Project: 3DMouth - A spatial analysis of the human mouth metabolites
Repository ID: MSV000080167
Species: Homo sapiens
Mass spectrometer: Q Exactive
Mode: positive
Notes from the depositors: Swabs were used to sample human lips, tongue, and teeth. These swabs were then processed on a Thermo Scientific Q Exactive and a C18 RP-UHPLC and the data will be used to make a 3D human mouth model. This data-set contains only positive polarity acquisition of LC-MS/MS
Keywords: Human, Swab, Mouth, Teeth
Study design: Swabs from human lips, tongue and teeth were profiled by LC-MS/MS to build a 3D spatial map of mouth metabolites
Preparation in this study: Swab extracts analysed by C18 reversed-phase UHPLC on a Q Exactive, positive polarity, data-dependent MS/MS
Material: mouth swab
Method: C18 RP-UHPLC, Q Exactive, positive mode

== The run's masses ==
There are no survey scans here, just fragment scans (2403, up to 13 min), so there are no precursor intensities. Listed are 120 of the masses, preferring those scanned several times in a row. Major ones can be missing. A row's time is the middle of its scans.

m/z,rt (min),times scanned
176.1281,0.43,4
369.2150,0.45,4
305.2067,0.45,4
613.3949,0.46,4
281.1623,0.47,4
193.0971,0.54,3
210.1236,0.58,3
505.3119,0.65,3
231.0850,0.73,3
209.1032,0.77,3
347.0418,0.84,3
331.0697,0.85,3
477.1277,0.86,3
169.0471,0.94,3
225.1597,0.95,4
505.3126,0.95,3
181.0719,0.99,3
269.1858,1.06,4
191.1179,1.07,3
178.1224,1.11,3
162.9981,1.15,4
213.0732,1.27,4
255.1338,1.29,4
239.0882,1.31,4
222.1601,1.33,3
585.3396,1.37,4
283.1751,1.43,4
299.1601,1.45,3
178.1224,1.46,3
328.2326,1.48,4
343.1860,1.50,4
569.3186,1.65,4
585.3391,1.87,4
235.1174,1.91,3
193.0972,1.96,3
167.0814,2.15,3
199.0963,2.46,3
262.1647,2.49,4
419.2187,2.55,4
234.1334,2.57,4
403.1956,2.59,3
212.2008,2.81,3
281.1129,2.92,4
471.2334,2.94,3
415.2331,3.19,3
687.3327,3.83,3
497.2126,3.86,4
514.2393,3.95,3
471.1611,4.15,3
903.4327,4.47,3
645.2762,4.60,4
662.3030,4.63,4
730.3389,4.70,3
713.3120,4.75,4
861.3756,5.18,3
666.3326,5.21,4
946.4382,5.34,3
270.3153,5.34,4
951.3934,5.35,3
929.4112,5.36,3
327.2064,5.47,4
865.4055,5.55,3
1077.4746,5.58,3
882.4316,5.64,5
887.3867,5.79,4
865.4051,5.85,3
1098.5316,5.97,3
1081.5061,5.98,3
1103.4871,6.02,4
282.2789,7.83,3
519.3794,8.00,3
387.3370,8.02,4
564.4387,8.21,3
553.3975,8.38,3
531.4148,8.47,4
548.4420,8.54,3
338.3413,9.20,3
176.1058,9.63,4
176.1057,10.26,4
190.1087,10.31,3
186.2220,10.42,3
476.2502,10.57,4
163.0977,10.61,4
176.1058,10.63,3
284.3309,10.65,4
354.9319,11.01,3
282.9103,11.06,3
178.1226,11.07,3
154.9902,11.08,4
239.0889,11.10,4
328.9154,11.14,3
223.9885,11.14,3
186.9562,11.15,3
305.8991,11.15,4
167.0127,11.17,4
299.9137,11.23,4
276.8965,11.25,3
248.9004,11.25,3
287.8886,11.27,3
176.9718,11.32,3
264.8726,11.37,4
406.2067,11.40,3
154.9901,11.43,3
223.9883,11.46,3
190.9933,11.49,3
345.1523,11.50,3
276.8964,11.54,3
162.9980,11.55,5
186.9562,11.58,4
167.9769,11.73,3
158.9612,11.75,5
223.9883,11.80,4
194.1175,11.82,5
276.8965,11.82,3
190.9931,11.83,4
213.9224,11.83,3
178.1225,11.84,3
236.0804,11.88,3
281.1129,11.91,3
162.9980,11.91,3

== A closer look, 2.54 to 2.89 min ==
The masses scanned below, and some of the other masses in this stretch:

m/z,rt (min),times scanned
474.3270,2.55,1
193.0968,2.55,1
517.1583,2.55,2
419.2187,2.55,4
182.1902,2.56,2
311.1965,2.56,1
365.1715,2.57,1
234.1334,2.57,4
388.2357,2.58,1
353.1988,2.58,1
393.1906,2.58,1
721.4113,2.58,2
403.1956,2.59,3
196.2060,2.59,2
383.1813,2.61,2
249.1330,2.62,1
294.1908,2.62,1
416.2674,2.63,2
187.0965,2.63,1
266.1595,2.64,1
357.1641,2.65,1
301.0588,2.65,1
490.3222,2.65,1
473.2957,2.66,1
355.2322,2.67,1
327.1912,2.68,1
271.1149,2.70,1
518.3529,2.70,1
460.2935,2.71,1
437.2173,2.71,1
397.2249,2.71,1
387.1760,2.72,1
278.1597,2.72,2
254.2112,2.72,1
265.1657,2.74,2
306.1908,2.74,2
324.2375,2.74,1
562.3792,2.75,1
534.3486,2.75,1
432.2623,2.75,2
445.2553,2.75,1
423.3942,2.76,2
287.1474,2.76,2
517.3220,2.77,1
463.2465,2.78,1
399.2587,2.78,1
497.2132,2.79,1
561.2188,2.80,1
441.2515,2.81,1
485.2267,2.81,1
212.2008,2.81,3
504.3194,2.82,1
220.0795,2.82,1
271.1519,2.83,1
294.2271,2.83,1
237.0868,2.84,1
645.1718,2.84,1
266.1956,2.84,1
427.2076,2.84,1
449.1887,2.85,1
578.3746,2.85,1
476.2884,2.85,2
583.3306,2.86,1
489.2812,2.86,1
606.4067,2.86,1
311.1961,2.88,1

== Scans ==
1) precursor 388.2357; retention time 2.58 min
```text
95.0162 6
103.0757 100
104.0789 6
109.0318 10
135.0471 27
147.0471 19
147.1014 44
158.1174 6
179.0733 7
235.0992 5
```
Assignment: No annotation.

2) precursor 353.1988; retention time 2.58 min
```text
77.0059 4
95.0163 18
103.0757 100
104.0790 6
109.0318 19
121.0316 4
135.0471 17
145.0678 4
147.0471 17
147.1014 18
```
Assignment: Best ion formula, uncertain: C20H25N4O2+. This ion alone may not settle the call. Confidence 0.61.
Peak assignments: 103.0757: C5H11O2+

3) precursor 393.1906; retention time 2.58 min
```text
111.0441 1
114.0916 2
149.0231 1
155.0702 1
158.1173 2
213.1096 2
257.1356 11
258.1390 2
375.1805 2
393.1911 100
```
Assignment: Neutral losses: H2O to 375.1805. Formula candidates: C22H25N4O3+ 0.34; C16H29N2O9+ 0.13.

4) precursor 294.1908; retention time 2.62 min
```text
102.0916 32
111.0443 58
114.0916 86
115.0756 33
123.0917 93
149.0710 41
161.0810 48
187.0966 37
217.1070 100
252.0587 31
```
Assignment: Best ion formula, uncertain: C13H28NO6+. A better scan would help confirm this. Confidence 0.78.
Peak assignments: 111.0443: C6H7O2+; 115.0756: C6H11O2+; 161.0810: C7H13O4+; 217.1070: C10H17O5+

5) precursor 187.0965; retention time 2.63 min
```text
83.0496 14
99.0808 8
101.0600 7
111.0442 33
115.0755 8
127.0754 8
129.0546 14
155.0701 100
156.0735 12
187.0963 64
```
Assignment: Ion C9H15O4+, likely [M+H]+ of C9H14O4; structure open. Confidence 0.75.
Peak assignments: 83.0496: C5H7O+; 99.0808: C6H11O+ (C3H4O3 lost); 101.0600: C5H9O2+ (C4H6O2 lost); 111.0442: C6H7O2+ (C3H8O2 lost); 115.0755: C6H11O2+ (C3H4O2 lost); 127.0754: C7H11O2+ (C2H4O2 lost); 129.0546: C6H9O3+ (C3H6O lost); 187.0963: precursor

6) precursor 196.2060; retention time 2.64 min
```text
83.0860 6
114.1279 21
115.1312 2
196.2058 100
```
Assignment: [M+H]+ of C13H25N, probably N,N-Dicyclohexylmethylamine, CN(C1CCCCC1)C1CCCCC1. Confidence 0.88. Likely class: Organonitrogen compounds.
Peak assignments: 83.0860: C6H11+ (*C1CCCCC1); 114.1279: C7H16N+ (*N(C)C1CCCCC1); 196.2058: precursor
Candidates for C13H25N [M+H]+, with the chance of each: N,N-Dicyclohexylmethylamine, CN(C1CCCCC1)C1CCCCC1 (0.88); N-hept-6-enylcyclohexanamine, C=CCCCCCNC1CCCCC1 (0.05); not listed (0.07)

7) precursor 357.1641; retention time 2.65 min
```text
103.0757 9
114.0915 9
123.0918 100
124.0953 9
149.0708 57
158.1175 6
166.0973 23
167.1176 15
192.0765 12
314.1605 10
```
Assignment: Best ion formula, uncertain: C17H21N6O3+. Confidence 0.53.
Peak assignments: 103.0757: C5H11O2+; 114.0915: C6H12NO+; 123.0918: C7H11N2+; 149.0708: C8H9N2O+; 158.1175: C8H16NO2+; 166.0973: C8H12N3O+; 167.1176: C9H15N2O+; 192.0765: C9H10N3O2+; 314.1605: C16H20N5O2+ (HNCO lost)

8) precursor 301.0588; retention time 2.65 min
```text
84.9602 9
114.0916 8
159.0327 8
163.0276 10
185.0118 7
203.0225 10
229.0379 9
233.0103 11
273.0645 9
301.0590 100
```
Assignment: Reads as metal adduct ion. A better scan would help confirm this. Confidence 0.77.

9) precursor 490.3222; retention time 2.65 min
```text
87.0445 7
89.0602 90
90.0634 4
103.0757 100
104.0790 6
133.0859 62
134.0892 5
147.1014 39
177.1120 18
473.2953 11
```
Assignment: [M+NH4]+ of C21H44O11, probably COCCOCCOCCOCCOCCOCCOCCOCCOCCOCCO. Confidence 0.75. Likely class: Organooxygen compounds.
Peak assignments: 87.0445: C4H7O2+; 89.0602: C4H9O2+; 103.0757: C5H11O2+ (*CCOCCOC); 133.0859: C6H13O3+; 147.1014: C7H15O3+ (*CCOCCOCCOC); 177.1120: C8H17O4+; 473.2953: C21H45O11+ (NH3 lost)
Candidates for C21H44O11 [M+NH4]+, with the chance of each: COCCOCCOCCOCCOCCOCCOCCOCCOCCOCCO (0.75); not listed (0.25)

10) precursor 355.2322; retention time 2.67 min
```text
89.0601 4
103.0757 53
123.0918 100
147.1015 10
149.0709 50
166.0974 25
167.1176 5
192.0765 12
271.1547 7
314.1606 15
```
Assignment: Composition C16H35O8+; not identified further. Some main peaks are unassigned, so the spectrum may be mixed.

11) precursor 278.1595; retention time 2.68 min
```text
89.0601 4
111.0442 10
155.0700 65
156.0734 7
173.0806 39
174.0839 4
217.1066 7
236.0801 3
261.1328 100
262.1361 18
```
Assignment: [M+NH4]+ of C12H20O6; best candidate, uncertain: 1,4,7,10-tetraoxacyclohexadecane-11,16-dione, O=C1CCCCC(=O)OCCOCCOCCO1. Confidence 0.61.
Peak assignments: 89.0601: C4H9O2+; 111.0442: C6H7O2+; 217.1066: C10H17O5+ (C2H7NO lost); 261.1328: C12H21O6+ (NH3 lost)
Candidates for C12H20O6 [M+NH4]+, with the chance of each: 1,4,7,10-tetraoxacyclohexadecane-11,16-dione, O=C1CCCCC(=O)OCCOCCOCCO1 (0.61); not listed (0.39)

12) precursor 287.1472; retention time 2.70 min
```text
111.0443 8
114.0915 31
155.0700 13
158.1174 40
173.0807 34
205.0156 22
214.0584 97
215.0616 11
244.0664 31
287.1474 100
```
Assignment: Best ion formula, uncertain: C13H20N4NaO2+. This ion alone may not settle the call. Confidence 0.68.
Peak assignments: 111.0443: C6H7O2+; 114.0915: C6H12NO+; 158.1174: C8H16NO2+; 214.0584: C9H9N3NaO2+ (C4H11N lost); 287.1474: precursor

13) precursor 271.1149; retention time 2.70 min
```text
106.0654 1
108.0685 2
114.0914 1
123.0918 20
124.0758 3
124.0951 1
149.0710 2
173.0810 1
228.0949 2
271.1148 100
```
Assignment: Composition C11H20NaO6+; not identified further. This ion alone may not settle the call.

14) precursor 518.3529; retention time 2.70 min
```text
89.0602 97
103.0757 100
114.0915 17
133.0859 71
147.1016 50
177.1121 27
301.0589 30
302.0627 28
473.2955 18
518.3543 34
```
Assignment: Neutral losses: C2H7N to 473.2955. Fragments with one fitting formula: 89.0602 C4H9O2+.

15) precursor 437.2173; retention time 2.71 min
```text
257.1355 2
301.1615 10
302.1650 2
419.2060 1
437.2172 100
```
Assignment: Best ion formula, uncertain: C22H30N4NaO4+. A better scan would help confirm this. Confidence 0.72.
Peak assignments: 301.1615: C14H22N4NaO2+; 419.2060: C22H28N4NaO3+ (H2O lost); 437.2172: precursor

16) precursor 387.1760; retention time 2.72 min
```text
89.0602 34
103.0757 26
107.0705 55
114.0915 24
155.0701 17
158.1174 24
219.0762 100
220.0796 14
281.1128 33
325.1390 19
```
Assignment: Tentatively Cc1ccc(NC(=O)OCCOCCO)cc1NC(=O)OCCOCCO or a related isomer (C17H26N2O8, [M+H]+). Confidence 0.51.
Peak assignments: 89.0602: C4H9O2+; 103.0757: C5H11O2+; 107.0705: C4H11O3+; 114.0915: C6H12NO+; 158.1174: C8H16NO2+; 281.1128: C13H17N2O5+; 325.1390: C15H21N2O6+ (C2H6O2 lost)
Candidates for C17H26N2O8 [M+H]+, with the chance of each: Cc1ccc(NC(=O)OCCOCCO)cc1NC(=O)OCCOCCO (0.41); Cc1c(NC(=O)OCCOCCO)cccc1NC(=O)OCCOCCO (0.13); not listed (0.46)

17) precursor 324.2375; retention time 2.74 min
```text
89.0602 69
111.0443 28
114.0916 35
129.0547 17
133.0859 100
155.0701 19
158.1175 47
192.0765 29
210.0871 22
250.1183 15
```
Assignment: Fragments with one fitting formula: 89.0602 C4H9O2+. Formula candidates: C15H34NO6+ 0.29.

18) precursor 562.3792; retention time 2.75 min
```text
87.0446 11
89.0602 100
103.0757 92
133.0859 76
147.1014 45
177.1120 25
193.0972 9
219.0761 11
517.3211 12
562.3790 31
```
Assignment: Best ion formula, uncertain: C25H56NO12+. Confidence 0.70.
Peak assignments: 87.0446: C4H7O2+; 89.0602: C4H9O2+; 103.0757: C5H11O2+; 133.0859: C6H13O3+; 147.1014: C7H15O3+; 177.1120: C8H17O4+; 517.3211: C23H49O12+ (C2H7N lost); 562.3790: precursor

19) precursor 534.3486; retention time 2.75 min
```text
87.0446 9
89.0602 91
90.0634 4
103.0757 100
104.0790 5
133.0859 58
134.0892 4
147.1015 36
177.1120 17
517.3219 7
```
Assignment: [M+NH4]+ of C23H48O12, probably COCCOCCOCCOCCOCCOCCOCCOCCOCCOCCOCCO. Confidence 0.77. Likely class: Organooxygen compounds.
Peak assignments: 87.0446: C4H7O2+; 89.0602: C4H9O2+; 103.0757: C5H11O2+ (*CCOCCOC); 133.0859: C6H13O3+; 147.1015: C7H15O3+ (*CCOCCOCCOC); 177.1120: C8H17O4+; 517.3219: C23H49O12+ (NH3 lost)
Candidates for C23H48O12 [M+NH4]+, with the chance of each: COCCOCCOCCOCCOCCOCCOCCOCCOCCOCCOCCO (0.77); not listed (0.23)

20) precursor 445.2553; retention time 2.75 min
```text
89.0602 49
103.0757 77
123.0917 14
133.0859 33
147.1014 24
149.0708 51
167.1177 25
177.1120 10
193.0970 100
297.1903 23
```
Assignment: Fragments with one fitting formula: 89.0602 C4H9O2+. Formula candidates: C21H37N2O8+ 0.11.

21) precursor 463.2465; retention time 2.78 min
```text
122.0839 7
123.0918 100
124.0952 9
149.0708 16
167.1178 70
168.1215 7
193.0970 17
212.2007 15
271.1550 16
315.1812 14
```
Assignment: Ion C25H31N6O3+, likely [M+H]+ of C25H30N6O3; structure open. Confidence 0.87. Likely class: Benzene and substituted derivatives.
Peak assignments: 123.0918: C7H11N2+; 149.0708: C8H9N2O+; 167.1178: C9H15N2O+; 193.0970: C10H13N2O2+; 315.1812: C17H23N4O2+

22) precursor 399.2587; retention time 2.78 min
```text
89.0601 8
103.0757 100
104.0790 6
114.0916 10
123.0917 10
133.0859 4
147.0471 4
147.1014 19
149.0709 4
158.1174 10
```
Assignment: [M+H]+ of C18H38O9; best candidate, uncertain: COCCOCCOCCOCCOCCOCCOCCOCCOC. Confidence 0.57. Likely class: Organooxygen compounds.
Peak assignments: 89.0601: C4H9O2+; 103.0757: C5H11O2+; 147.1014: C7H15O3+
Candidates for C18H38O9 [M+H]+, with the chance of each: COCCOCCOCCOCCOCCOCCOCCOCCOC (0.57); not listed (0.43)

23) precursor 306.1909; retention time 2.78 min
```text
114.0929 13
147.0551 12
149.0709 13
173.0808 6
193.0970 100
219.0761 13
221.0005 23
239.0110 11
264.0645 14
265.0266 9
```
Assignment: Best ion formula, uncertain: C14H28NO6+. A better scan would help confirm this. Confidence 0.69.

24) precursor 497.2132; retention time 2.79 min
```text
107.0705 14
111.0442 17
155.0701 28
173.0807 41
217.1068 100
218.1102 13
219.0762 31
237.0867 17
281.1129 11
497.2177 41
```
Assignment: Reads as magnesium adduct ion (MgC17H37N4O9S+). A better scan would help confirm this. Confidence 0.65.

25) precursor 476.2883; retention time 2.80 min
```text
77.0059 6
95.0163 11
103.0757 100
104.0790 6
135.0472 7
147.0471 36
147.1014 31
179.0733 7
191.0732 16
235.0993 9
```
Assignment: Best ion formula, uncertain: C20H46NO9S+. Confidence 0.69.
Peak assignments: 77.0059: C2H5OS+; 95.0163: C2H7O2S+; 103.0757: C5H11O2+; 135.0472: C5H11O2S+; 147.0471: C6H11O2S+; 147.1014: C7H15O3+; 179.0733: C7H15O3S+; 191.0732: C8H15O3S+

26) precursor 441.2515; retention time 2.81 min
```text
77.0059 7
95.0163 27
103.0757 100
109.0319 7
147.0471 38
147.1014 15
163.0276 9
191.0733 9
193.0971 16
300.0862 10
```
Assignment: Best ion formula, uncertain: C20H41O8S+. Confidence 0.60.
Peak assignments: 77.0059: C2H5OS+; 95.0163: C2H7O2S+; 103.0757: C5H11O2+; 109.0319: C3H9O2S+; 147.0471: C6H11O2S+; 147.1014: C7H15O3+; 191.0733: C8H15O3S+
Candidates for C20H40O8S [M+H]+, with the chance of each: COCCOCCOCCSCCOCCOCCOCCC(=O)OC(C)(C)C (0.37); not listed (0.63)

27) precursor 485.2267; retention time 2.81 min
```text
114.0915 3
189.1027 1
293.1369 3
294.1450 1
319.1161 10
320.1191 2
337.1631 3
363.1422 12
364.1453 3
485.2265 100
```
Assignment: Elutes with scan 21, and together they fit one molecule, C25H30N6O3, as [M+H]+ there and [M+Na]+ here. So this ion is probably C25H30N6NaO3+.
Peak assignments: 114.0915: C6H12NO+; 189.1027: C11H13N2O+; 294.1450: C17H21NNaO2+; 485.2265: precursor

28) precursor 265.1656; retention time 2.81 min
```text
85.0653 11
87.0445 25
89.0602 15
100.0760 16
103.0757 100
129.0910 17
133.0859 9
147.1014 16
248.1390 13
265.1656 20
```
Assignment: Best ion formula, uncertain: C13H21N4O2+. A better scan would help confirm this. Confidence 0.72.
Peak assignments: 85.0653: C5H9O+; 87.0445: C4H7O2+; 100.0760: C5H10NO+; 103.0757: C5H11O2+; 129.0910: C7H13O2+; 248.1390: C13H18N3O2+ (NH3 lost); 265.1656: precursor

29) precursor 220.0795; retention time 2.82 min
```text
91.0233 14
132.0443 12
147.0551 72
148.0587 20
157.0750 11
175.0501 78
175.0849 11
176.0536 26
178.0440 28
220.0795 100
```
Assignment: Composition C11H11N2O3+; not identified further. The selected precursor is its M+1 isotope peak. Confidence 0.96.

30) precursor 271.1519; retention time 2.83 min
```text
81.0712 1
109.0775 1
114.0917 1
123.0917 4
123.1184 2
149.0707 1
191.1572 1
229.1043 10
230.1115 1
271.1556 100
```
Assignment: Best ion formula, uncertain: C15H19N4O+. A better scan would help confirm this.

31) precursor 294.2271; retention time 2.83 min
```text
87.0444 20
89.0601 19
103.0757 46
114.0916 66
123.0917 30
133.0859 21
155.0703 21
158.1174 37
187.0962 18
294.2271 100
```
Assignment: Best ion formula, uncertain: C14H32NO5+. A better scan would help confirm this. Confidence 0.78.
Peak assignments: 87.0444: C4H7O2+; 89.0601: C4H9O2+; 103.0757: C5H11O2+; 133.0859: C6H13O3+; 158.1174: C8H16NO2+; 294.2271: precursor

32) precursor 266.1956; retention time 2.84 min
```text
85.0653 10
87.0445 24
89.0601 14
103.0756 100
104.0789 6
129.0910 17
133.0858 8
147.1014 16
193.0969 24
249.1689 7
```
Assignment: Best ion formula, uncertain: C12H28NO5+. Confidence 0.55.
Peak assignments: 85.0653: C5H9O+; 87.0445: C4H7O2+; 89.0601: C4H9O2+; 103.0756: C5H11O2+; 129.0910: C7H13O2+; 133.0858: C6H13O3+; 147.1014: C7H15O3+; 249.1689: C12H25O5+ (NH3 lost)
Candidates for C12H24O5 [M+NH4]+, with the chance of each: 3-[2-[2-[2-(2-methoxyethoxy)ethoxy]ethoxy]ethoxy]prop-1-ene, C=CCOCCOCCOCCOCCOC (0.28); not listed (0.72)

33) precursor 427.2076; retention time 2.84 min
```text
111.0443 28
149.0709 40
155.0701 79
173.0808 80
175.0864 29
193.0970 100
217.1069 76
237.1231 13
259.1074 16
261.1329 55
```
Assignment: Ion C20H31N2O8+, likely [M+H]+ of C20H30N2O8; structure open. Confidence 0.88.
Peak assignments: 111.0443: C6H7O2+; 149.0709: C8H9N2O+; 175.0864: C10H11N2O+; 193.0970: C10H13N2O2+; 217.1069: C10H17O5+; 237.1231: C12H17N2O3+; 261.1329: C12H21O6+

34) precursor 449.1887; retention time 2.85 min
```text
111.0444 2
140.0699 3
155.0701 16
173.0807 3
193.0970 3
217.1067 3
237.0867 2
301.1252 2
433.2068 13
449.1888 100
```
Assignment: Appears at about the same time as scan 33, and the two masses fit one molecule, C20H30N2O8, as [M+H]+ there and [M+Na]+ here. The ion is then C20H30N2NaO8+.
Peak assignments: 111.0444: C6H7O2+; 301.1252: C12H22NaO7+; 449.1888: precursor

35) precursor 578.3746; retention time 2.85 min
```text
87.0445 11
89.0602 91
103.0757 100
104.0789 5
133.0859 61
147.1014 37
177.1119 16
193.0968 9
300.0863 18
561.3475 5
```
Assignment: [M+NH4]+ of C25H52O13, probably COCCOCCOCCOCCOCCOCCOCCOCCOCCOCCOCCOCCO. Confidence 0.70. Likely class: Organooxygen compounds.
Peak assignments: 87.0445: C4H7O2+; 89.0602: C4H9O2+; 103.0757: C5H11O2+ (*CCOCCOC); 133.0859: C6H13O3+; 147.1014: C7H15O3+ (*CCOCCOCCOC); 177.1119: C8H17O4+; 561.3475: C25H53O13+ (NH3 lost)
Candidates for C25H52O13 [M+NH4]+, with the chance of each: COCCOCCOCCOCCOCCOCCOCCOCCOCCOCCOCCOCCO (0.70); not listed (0.30)

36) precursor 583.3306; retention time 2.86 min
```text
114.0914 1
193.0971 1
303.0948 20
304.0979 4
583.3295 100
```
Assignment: Appears at about the same time as scan 35, and together they fit one molecule, C25H52O13, as [M+NH4]+ there and [M+Na]+ here. [M+Na]+ of C25H52O13; best candidate, uncertain: COCCOCCOCCOCCOCCOCCOCCOCCOCCOCCOCCOCCO. Confidence 0.65. Likely class: Organooxygen compounds. This ion alone may not settle the call.
Peak assignments: 303.0948: C9H19O11+; 583.3295: precursor

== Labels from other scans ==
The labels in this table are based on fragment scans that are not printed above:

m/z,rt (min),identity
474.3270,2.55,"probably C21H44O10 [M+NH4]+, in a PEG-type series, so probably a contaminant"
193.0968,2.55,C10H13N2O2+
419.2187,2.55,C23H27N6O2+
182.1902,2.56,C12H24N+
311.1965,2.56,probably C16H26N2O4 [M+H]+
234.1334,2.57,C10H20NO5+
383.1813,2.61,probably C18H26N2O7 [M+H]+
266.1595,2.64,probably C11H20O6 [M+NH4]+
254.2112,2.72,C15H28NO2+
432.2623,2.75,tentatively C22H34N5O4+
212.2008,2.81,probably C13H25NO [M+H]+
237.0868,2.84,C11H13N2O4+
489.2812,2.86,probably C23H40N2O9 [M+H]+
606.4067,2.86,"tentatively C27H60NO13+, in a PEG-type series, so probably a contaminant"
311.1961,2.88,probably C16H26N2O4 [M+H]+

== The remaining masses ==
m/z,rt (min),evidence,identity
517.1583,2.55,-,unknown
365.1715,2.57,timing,probably [M+H-H2O]+ of the molecule that gives 383.1813 (C18H26N2O7)
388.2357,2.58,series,"likely an ethoxylated polymer, one of a series 44.026 Da apart in neutral mass"
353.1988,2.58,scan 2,tentatively C20H25N4O2+
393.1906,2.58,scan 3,unknown
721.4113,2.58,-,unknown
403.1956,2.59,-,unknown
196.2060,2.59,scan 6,"likely N,N-Dicyclohexylmethylamine, C13H25N [M+H]+, usually a lab contaminant"
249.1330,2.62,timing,probably [M+H]+ of the molecule that gives 266.1595 (C11H20O6)
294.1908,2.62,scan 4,tentatively C13H28NO6+
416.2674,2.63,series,"likely an ethoxylated polymer, one of a series 44.026 Da apart in neutral mass"
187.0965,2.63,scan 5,probably C9H14O4 [M+H]+
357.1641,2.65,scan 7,tentatively C17H21N6O3+
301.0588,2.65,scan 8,probably a metal adduct ion
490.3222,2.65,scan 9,"likely COCCOCCOCCOCCOCCOCCOCCOCCOCCOCCO, C21H44O11 [M+NH4]+, usually a lab contaminant"
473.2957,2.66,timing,"probably [M+H]+ of the molecule that gives 490.3222 (likely COCCOCCOCCOCCOCCOCCOCCOCCOCCOCCO), usually a lab contaminant"
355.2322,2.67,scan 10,probably C16H35O8+ (the spectrum may be mixed)
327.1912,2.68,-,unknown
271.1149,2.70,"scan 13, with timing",probably [M+Na]+ of the molecule that gives 266.1595 (C11H20O6)
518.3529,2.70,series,"likely an ethoxylated polymer, one of a series 44.026 Da apart in neutral mass"
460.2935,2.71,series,"likely an ethoxylated polymer, one of a series 44.026 Da apart in neutral mass"
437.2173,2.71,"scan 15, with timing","tentatively C22H30N4NaO4+, though it may just be [M+K]+ of the molecule that gives 399.2587 (tentatively COCCOCCOCCOCCOCCOCCOCCOCCOC), usually a lab contaminant"
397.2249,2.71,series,"likely an ethoxylated polymer, one of a series 44.026 Da apart in neutral mass"
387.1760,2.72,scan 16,"tentatively Cc1ccc(NC(=O)OCCOCCO)cc1NC(=O)OCCOCCO or an isomer, C17H26N2O8 [M+H]+, usually a lab contaminant"
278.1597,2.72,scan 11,"tentatively 1,4,7,10-tetraoxacyclohexadecane-11,16-dione, C12H20O6 [M+NH4]+, usually a lab contaminant"
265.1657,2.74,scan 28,tentatively C13H21N4O2+
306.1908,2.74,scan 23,tentatively C14H28NO6+
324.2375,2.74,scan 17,unknown
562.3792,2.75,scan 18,"tentatively C25H56NO12+, in a PEG-type series, so probably a contaminant"
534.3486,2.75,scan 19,"likely COCCOCCOCCOCCOCCOCCOCCOCCOCCOCCOCCO, C23H48O12 [M+NH4]+, usually a lab contaminant"
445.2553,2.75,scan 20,unknown
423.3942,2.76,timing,probably [2M+H]+ of the molecule that gives 212.2008 (C13H25NO)
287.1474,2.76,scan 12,tentatively C13H20N4NaO2+
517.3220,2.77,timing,"probably [M+H]+ of the molecule that gives 534.3486 (likely COCCOCCOCCOCCOCCOCCOCCOCCOCCOCCOCCO), usually a lab contaminant"
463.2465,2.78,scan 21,probably C25H30N6O3 [M+H]+
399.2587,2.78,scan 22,"tentatively COCCOCCOCCOCCOCCOCCOCCOCCOC, C18H38O9 [M+H]+, usually a lab contaminant"
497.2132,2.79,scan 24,probably a magnesium adduct ion
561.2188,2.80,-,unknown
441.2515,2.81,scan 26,"tentatively C20H41O8S+, in a PEG-type series, so probably a contaminant"
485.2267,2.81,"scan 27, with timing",probably [M+Na]+ of the molecule that gives 463.2465 (C25H30N6O3)
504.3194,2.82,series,"likely an ethoxylated polymer, one of a series 44.026 Da apart in neutral mass"
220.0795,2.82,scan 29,perhaps an isotope peak of C11H11N2O3+
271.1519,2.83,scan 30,tentatively C15H19N4O+
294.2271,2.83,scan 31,"tentatively C14H32NO5+, in a PEG-type series, so probably a contaminant"
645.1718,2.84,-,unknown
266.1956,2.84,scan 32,"tentatively C12H28NO5+, in a PEG-type series, so probably a contaminant"
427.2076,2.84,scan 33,probably C20H30N2O8 [M+H]+
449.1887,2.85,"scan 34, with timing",probably [M+Na]+ of the molecule that gives 427.2076 (C20H30N2O8)
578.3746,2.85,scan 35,"likely COCCOCCOCCOCCOCCOCCOCCOCCOCCOCCOCCOCCO, C25H52O13 [M+NH4]+, usually a lab contaminant"
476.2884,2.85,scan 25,"tentatively C20H46NO9S+, in a PEG-type series, so probably a contaminant"
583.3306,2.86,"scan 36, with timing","probably [M+Na]+ of the molecule that gives 578.3746 (likely COCCOCCOCCOCCOCCOCCOCCOCCOCCOCCOCCOCCO), usually a lab contaminant"

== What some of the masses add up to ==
- At 2.61 min, 2 masses probably come from one molecule, C18H26N2O7: 383.1813 [M+H]+ and 365.1715 [M+H-H2O]+.
- At 2.64 min, 3 masses probably come from one molecule, C11H20O6: 266.1595 [M+NH4]+, 249.1330 [M+H]+ and 271.1149 [M+Na]+.
- At 2.65 min, 2 masses probably come from one molecule, likely COCCOCCOCCOCCOCCOCCOCCOCCOCCOCCO (C21H44O11), usually a lab contaminant: 490.3222 [M+NH4]+ and 473.2957 [M+H]+.
- At 2.75 min, 2 masses probably come from one molecule, likely COCCOCCOCCOCCOCCOCCOCCOCCOCCOCCOCCO (C23H48O12), usually a lab contaminant: 534.3486 [M+NH4]+ and 517.3220 [M+H]+.
- At 2.78 min, 2 masses probably come from one molecule, C25H30N6O3: 463.2465 [M+H]+ and 485.2267 [M+Na]+.
- At 2.81 min, 2 masses probably come from one molecule, C13H25NO: 212.2008 [M+H]+ and 423.3942 [2M+H]+.
- At 2.84 min, 2 masses probably come from one molecule, C20H30N2O8: 427.2076 [M+H]+ and 449.1887 [M+Na]+.
- At 2.85 min, 2 masses probably come from one molecule, likely COCCOCCOCCOCCOCCOCCOCCOCCOCCOCCOCCOCCO (C25H52O13), usually a lab contaminant: 578.3746 [M+NH4]+ and 583.3306 [M+Na]+.